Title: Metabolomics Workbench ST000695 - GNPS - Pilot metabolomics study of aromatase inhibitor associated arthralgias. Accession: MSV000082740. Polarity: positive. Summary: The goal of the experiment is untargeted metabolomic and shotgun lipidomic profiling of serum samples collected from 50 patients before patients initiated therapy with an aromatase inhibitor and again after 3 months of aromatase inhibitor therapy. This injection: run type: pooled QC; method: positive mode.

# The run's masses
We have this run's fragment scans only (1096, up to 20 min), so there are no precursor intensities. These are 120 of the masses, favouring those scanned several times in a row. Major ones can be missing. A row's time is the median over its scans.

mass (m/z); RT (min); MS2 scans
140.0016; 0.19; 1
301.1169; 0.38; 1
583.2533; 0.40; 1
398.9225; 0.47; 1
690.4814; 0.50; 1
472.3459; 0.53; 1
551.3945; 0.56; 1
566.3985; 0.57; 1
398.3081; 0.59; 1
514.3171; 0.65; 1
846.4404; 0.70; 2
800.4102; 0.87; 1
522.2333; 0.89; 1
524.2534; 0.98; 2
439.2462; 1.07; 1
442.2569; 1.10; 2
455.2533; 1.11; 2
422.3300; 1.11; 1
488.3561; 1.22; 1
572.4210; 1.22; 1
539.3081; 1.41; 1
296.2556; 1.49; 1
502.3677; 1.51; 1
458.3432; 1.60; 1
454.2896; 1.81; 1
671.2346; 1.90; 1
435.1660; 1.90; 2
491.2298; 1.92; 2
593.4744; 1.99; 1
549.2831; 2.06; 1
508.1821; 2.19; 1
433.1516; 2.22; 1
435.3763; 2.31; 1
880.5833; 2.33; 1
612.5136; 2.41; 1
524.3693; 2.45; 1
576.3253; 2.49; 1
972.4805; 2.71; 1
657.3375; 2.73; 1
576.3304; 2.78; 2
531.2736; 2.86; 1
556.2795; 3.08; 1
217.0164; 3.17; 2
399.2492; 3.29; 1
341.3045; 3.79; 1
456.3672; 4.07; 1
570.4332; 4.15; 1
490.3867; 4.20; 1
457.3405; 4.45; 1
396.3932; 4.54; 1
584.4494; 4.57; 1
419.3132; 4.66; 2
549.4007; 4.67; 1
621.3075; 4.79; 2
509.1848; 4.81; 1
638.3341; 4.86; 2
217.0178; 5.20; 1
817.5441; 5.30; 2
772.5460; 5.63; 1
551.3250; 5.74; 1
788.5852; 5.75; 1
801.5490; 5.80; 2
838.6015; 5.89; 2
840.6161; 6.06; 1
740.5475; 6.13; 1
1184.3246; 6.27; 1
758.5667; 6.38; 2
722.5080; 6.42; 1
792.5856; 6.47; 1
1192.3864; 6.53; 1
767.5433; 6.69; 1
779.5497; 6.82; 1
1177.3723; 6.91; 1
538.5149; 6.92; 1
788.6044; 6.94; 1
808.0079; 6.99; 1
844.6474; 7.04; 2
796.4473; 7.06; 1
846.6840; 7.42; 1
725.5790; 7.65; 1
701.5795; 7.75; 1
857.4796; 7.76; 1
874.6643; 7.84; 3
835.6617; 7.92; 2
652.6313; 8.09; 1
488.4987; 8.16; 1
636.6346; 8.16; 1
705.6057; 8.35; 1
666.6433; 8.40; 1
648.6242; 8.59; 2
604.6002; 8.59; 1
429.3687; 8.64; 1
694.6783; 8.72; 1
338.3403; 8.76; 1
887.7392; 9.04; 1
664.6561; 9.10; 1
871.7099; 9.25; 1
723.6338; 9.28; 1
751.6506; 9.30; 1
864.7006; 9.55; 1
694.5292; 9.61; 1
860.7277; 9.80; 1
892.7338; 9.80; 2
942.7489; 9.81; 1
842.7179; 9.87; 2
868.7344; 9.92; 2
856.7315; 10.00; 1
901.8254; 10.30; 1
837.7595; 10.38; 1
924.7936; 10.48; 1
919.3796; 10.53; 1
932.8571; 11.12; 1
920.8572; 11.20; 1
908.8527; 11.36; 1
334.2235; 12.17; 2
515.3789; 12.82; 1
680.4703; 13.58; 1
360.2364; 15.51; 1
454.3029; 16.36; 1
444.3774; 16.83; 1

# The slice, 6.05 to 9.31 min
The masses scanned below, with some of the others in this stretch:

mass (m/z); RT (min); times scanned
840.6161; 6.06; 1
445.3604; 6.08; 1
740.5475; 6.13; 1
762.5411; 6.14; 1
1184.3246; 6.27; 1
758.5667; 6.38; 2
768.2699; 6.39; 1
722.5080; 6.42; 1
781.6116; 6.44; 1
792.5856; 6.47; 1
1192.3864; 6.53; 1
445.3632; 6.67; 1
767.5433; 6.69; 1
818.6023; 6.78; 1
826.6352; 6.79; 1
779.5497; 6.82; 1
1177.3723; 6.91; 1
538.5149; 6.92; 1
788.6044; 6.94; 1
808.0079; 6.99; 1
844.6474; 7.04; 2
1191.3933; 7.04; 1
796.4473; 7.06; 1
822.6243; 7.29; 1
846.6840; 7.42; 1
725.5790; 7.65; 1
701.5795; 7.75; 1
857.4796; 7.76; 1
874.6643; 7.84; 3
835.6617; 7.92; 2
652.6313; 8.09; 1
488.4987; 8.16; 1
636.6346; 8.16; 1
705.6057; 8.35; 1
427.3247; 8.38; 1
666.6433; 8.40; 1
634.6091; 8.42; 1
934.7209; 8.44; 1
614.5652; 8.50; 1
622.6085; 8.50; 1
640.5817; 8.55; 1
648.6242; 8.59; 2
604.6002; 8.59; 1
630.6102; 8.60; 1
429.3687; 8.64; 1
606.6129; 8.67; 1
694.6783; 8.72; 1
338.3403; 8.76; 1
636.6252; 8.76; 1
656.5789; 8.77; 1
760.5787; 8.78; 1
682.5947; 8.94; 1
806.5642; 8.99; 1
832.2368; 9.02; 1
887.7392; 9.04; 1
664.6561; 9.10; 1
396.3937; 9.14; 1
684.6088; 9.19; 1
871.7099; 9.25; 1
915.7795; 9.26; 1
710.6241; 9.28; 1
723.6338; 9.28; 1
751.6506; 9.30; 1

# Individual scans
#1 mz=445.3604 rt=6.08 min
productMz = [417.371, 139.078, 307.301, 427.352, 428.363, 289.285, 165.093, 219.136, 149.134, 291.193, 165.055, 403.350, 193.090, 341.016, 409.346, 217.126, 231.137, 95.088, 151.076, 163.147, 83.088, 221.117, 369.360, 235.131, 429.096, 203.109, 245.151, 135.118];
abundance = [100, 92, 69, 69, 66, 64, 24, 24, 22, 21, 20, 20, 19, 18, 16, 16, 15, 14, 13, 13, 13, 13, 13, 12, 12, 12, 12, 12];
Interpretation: Losses from the precursor: H2O to 427.352.

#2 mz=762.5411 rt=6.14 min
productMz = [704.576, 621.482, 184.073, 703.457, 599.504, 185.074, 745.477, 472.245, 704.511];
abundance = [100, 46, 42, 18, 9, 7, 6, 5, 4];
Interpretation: Best ion formula, uncertain: C42H78NNaO7P+. This ion alone may not settle the call.

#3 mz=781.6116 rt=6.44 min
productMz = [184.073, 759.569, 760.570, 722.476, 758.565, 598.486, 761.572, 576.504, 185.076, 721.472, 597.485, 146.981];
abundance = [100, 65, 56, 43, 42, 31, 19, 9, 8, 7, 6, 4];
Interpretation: Tentatively the lipid SM 40:4;O2 (C45H85N2O6P, [M+H]+).

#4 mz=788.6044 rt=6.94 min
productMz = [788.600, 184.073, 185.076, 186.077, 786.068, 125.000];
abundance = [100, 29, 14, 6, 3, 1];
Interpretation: Best ion formula, uncertain: C44H85NO8P+. What was isolated is the M+2 isotope of that ion.

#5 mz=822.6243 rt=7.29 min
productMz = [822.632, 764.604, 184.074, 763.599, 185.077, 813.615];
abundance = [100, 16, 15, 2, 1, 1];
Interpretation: Tentatively the lipid PC O-40:6 (C48H86NO7P, [M+H]+). What was isolated is the M+2 isotope of that ion.

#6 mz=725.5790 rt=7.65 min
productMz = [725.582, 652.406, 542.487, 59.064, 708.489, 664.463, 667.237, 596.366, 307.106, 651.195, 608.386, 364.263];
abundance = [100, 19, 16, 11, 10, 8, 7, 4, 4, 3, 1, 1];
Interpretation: Best ion formula, uncertain: C45H77N2O5+. This ion alone may not settle the call.

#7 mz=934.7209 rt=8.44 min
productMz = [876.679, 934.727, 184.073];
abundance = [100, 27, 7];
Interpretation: Best ion formula, uncertain: C55H101NO8P+.
Peak assignments: 184.073 = C5H15NO4P+; 876.679 = C52H95NO7P+ (loss of C3H6O); 934.727 = C55H101NO8P+ (precursor)

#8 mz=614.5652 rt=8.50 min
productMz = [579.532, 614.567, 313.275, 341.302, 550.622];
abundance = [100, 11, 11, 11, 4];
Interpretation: Best ion formula, uncertain: C37H76NO5+.
Peak assignments: 313.275 = C19H37O3+; 579.532 = C37H71O4+ (loss of H2O + NH3); 614.567 = C37H76NO5+ (precursor)

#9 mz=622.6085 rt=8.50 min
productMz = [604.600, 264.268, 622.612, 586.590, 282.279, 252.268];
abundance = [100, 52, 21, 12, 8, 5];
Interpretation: The fragments point to ceramide: Cer 18:1;O2/22:0, C40H79NO3, [M+H]+.
Peak assignments: 252.268 = C17H34N+; 264.268 = C18H34N+; 282.279 = C18H36NO+; 586.590 = C40H76NO+ (loss of 2 H2O); 604.600 = C40H78NO2+ (loss of H2O); 622.612 = C40H80NO3+ (precursor)

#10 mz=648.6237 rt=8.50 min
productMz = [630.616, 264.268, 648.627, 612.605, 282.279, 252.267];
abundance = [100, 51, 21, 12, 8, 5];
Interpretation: Level 3: Cer 18:1;O2/24:1 | C42H81NO3 | [M+H]+. Double-bond positions are not determined.
Peak assignments: 264.268 = C18H34N+; 282.279 = C18H36NO+; 612.605 = C42H78NO+ (loss of 2 H2O); 630.616 = C42H80NO2+ (loss of H2O); 648.627 = C42H82NO3+ (precursor)

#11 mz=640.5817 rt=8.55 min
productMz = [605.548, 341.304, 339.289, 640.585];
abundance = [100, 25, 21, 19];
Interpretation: C39H78NO5+; most likely C39H74O5 as [M+NH4]+. No structure assigned. Likely class: Glycerolipids.
Peak assignments: 339.289 = C21H39O3+; 341.304 = C21H41O3+; 605.548 = C39H73O4+ (loss of H2O + NH3); 640.585 = C39H78NO5+ (precursor)

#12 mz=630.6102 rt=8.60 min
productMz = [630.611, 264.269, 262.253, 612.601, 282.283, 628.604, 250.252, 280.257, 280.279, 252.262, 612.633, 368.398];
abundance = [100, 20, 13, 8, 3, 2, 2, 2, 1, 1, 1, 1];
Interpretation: Comes out with scan 10, and the two masses fit one molecule, C42H81NO3, as [M+H]+ there and [M+H-H2O]+ here. Without that clue: Losses from the precursor: H2O to 612.601. Ranked ion formulas (unconfirmed): C37H80N3O4+, score 0.09.

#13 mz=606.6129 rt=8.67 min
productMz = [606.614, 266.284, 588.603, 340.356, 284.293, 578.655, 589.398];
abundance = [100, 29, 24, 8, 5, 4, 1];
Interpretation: Ion formula C40H80NO2+; adduct and structure open. Likely class: Sphingolipids.
Peak assignments: 266.284 = C18H36N+; 284.293 = C18H38NO+; 340.356 = C22H46NO+; 606.614 = C40H80NO2+ (precursor)
Chance of each structure for C40H79NO2 [M+H]+: N-[(E,2S,3R)-3-hydroxyoctadec-4-en-2-yl]docosanamide, CCCCCCCCCCCCCC=CC(O)C(C)NC(=O)CCCCCCCCCCCCCCCCCCCCC 43%; CCCCCCCCCCCCCC=CC(O)CCNC(=O)CCCCCCCCCCCCCCCCCCCCC (in silico) 3%; CCCCCCCCCCCCCC=CCC(CO)NC(=O)CCCCCCCCCCCCCCCCCCCCC (in silico) 3%; other 51%

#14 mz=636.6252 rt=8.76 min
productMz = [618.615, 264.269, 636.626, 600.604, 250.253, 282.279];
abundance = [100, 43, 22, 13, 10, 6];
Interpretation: [M+H]+ of Cer 18:1;O2/23:0, C41H81NO3 (rule-based lipid annotation).
Peak assignments: 250.253 = C17H32N+; 264.269 = C18H34N+; 282.279 = C18H36NO+; 600.604 = C41H78NO+ (loss of 2 H2O); 618.615 = C41H80NO2+ (loss of H2O); 636.626 = C41H82NO3+ (precursor)

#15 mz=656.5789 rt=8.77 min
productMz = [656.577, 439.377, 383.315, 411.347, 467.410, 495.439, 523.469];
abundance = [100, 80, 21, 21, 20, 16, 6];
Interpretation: triacylglycerol; TG 36:0; C39H74O6; [M+NH4]+.
Peak assignments: 383.315 = C23H43O4+; 411.347 = C25H47O4+; 439.377 = C27H51O4+; 467.410 = C29H55O4+; 495.439 = C31H59O4+; 523.469 = C33H63O4+; 656.577 = C39H78NO6+ (precursor)

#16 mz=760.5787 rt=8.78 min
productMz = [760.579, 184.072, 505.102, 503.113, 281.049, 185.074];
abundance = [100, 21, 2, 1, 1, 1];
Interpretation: PC 34:1, C42H82NO8P, [M+H]+; phosphatidylcholine by its class-specific fragments.
Peak assignments: 184.072 = C5H15NO4P+; 760.579 = C42H83NO8P+ (precursor)

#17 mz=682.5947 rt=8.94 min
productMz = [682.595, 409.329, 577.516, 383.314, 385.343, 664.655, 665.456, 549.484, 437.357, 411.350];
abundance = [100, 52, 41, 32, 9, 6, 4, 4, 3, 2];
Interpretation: triacylglycerol; TG 38:1; C41H76O6; [M+NH4]+.
Peak assignments: 383.314 = C23H43O4+; 409.329 = C25H45O4+; 411.350 = C25H47O4+; 577.516 = C37H69O4+; 682.595 = C41H80NO6+ (precursor)

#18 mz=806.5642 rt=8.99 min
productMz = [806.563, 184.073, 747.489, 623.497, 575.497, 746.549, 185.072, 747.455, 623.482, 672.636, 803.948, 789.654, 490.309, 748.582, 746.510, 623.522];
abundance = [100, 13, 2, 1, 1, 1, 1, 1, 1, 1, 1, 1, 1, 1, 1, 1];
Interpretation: C46H81NO8P+; most likely C46H80NO8P as [M+H]+. No structure assigned. Likely class: Glycerophospholipids.
Peak assignments: 184.073 = C5H15NO4P+; 490.309 = C28H45NO4P+; 746.510 = C43H73NO7P+ (loss of C3H8O); 746.549 = C44H77NO6P+ (loss of C2H4O2); 806.563 = C46H81NO8P+ (precursor)

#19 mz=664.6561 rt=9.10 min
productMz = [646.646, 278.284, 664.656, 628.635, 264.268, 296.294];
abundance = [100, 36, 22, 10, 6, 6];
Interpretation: C43H86NO3+; most likely C43H85NO3 as [M+H]+. No structure assigned. Likely class: Sphingolipids.
Peak assignments: 264.268 = C18H34N+; 278.284 = C19H36N+; 296.294 = C19H38NO+; 628.635 = C43H82NO+ (loss of 2 H2O); 646.646 = C43H84NO2+ (loss of H2O); 664.656 = C43H86NO3+ (precursor)

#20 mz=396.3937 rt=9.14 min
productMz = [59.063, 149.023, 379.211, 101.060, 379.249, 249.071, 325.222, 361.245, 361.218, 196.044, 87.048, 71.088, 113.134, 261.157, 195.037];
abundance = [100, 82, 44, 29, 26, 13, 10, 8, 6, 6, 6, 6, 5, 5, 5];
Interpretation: Low-mass fragments fit 113.134 C8H17+, 101.060 C5H9O2+.

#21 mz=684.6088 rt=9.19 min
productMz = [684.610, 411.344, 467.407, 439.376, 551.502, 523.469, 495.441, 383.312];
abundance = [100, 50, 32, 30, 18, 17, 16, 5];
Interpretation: triacylglycerol; TG 38:0; C41H78O6; [M+NH4]+.
Peak assignments: 411.344 = C25H47O4+; 439.376 = C27H51O4+; 467.407 = C29H55O4+; 495.441 = C31H59O4+; 523.469 = C33H63O4+; 551.502 = C35H67O4+; 684.610 = C41H82NO6+ (precursor)

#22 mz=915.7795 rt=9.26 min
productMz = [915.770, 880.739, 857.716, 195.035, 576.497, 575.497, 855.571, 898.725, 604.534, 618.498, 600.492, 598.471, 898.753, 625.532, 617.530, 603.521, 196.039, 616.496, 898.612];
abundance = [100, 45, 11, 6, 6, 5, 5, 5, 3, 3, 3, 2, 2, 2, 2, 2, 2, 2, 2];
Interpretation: Best ion formula, uncertain: C57H104NO7+. What was isolated is the M+1 isotope of that ion.

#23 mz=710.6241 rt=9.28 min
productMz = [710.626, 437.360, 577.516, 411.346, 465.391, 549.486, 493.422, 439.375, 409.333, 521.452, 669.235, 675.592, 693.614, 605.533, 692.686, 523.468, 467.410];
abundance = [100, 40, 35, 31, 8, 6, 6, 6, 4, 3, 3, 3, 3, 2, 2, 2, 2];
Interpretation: [M+NH4]+ of TG 40:1, C43H80O6 (rule-based lipid annotation). Sum composition; the individual chains are not resolved.
Peak assignments: 409.333 = C25H45O4+; 411.346 = C25H47O4+; 437.360 = C27H49O4+; 439.375 = C27H51O4+; 465.391 = C29H53O4+; 467.410 = C29H55O4+; 493.422 = C31H57O4+; 549.486 = C35H65O4+; 577.516 = C37H69O4+; 675.592 = C43H79O5+ (loss of H2O + NH3); 710.626 = C43H84NO6+ (precursor)

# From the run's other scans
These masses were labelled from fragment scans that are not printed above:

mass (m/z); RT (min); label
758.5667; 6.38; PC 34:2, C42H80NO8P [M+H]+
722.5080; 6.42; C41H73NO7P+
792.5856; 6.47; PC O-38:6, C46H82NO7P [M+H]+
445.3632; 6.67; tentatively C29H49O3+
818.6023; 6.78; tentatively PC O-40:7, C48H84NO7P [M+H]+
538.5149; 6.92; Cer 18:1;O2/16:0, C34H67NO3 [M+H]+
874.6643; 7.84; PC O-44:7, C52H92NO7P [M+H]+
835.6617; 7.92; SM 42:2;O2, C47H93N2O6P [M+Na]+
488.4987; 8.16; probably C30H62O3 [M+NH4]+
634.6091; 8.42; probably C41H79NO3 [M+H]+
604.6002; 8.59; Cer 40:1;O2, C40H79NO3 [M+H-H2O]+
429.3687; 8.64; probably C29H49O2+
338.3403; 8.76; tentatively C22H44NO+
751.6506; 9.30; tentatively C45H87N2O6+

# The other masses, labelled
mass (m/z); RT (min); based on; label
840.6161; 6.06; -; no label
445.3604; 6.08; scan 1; no label
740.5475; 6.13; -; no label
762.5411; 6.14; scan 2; tentatively C42H78NNaO7P+
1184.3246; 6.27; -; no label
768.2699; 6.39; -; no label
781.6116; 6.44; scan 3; tentatively SM 40:4;O2, C45H85N2O6P [M+H]+
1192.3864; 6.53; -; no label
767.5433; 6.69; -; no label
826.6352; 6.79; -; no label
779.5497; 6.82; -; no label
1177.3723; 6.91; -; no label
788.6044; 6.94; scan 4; perhaps an isotope peak of C44H85NO8P+
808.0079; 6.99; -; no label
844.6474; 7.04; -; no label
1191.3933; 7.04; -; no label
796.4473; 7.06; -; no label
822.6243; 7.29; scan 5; perhaps an isotope peak of C48H87NO7P+
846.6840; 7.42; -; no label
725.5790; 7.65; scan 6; tentatively C45H77N2O5+
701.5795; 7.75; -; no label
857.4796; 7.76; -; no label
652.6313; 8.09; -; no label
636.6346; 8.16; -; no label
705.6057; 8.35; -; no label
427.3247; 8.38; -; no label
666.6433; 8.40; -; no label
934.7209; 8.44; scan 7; tentatively C55H101NO8P+
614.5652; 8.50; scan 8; tentatively C37H76NO5+
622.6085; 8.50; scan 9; Cer 18:1;O2/22:0, C40H79NO3 [M+H]+
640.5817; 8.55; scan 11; probably C39H74O5 [M+NH4]+
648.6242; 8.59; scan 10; Cer 18:1;O2/24:1, C42H81NO3 [M+H]+
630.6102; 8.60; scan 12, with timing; probably [M+H-H2O]+ of the molecule that gives 648.6242 (Cer 18:1;O2/24:1)
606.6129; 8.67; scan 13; C40H80NO2+
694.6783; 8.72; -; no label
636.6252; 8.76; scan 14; Cer 18:1;O2/23:0, C41H81NO3 [M+H]+
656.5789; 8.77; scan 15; TG 36:0, C39H74O6 [M+NH4]+
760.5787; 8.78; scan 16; PC 34:1, C42H82NO8P [M+H]+
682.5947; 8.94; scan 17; TG 38:1, C41H76O6 [M+NH4]+
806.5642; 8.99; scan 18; probably C46H80NO8P [M+H]+
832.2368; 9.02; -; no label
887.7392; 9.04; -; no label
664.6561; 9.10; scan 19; probably C43H85NO3 [M+H]+
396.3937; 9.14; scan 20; no label
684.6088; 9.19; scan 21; TG 38:0, C41H78O6 [M+NH4]+
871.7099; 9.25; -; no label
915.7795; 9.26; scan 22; perhaps an isotope peak of C57H104NO7+
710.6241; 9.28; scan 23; TG 40:1, C43H80O6 [M+NH4]+
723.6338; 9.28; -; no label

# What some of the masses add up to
- At 8.59 min, 2 masses probably come from one molecule, Cer 18:1;O2/24:1 (C42H81NO3): 648.6242 [M+H]+ and 630.6102 [M+H-H2O]+.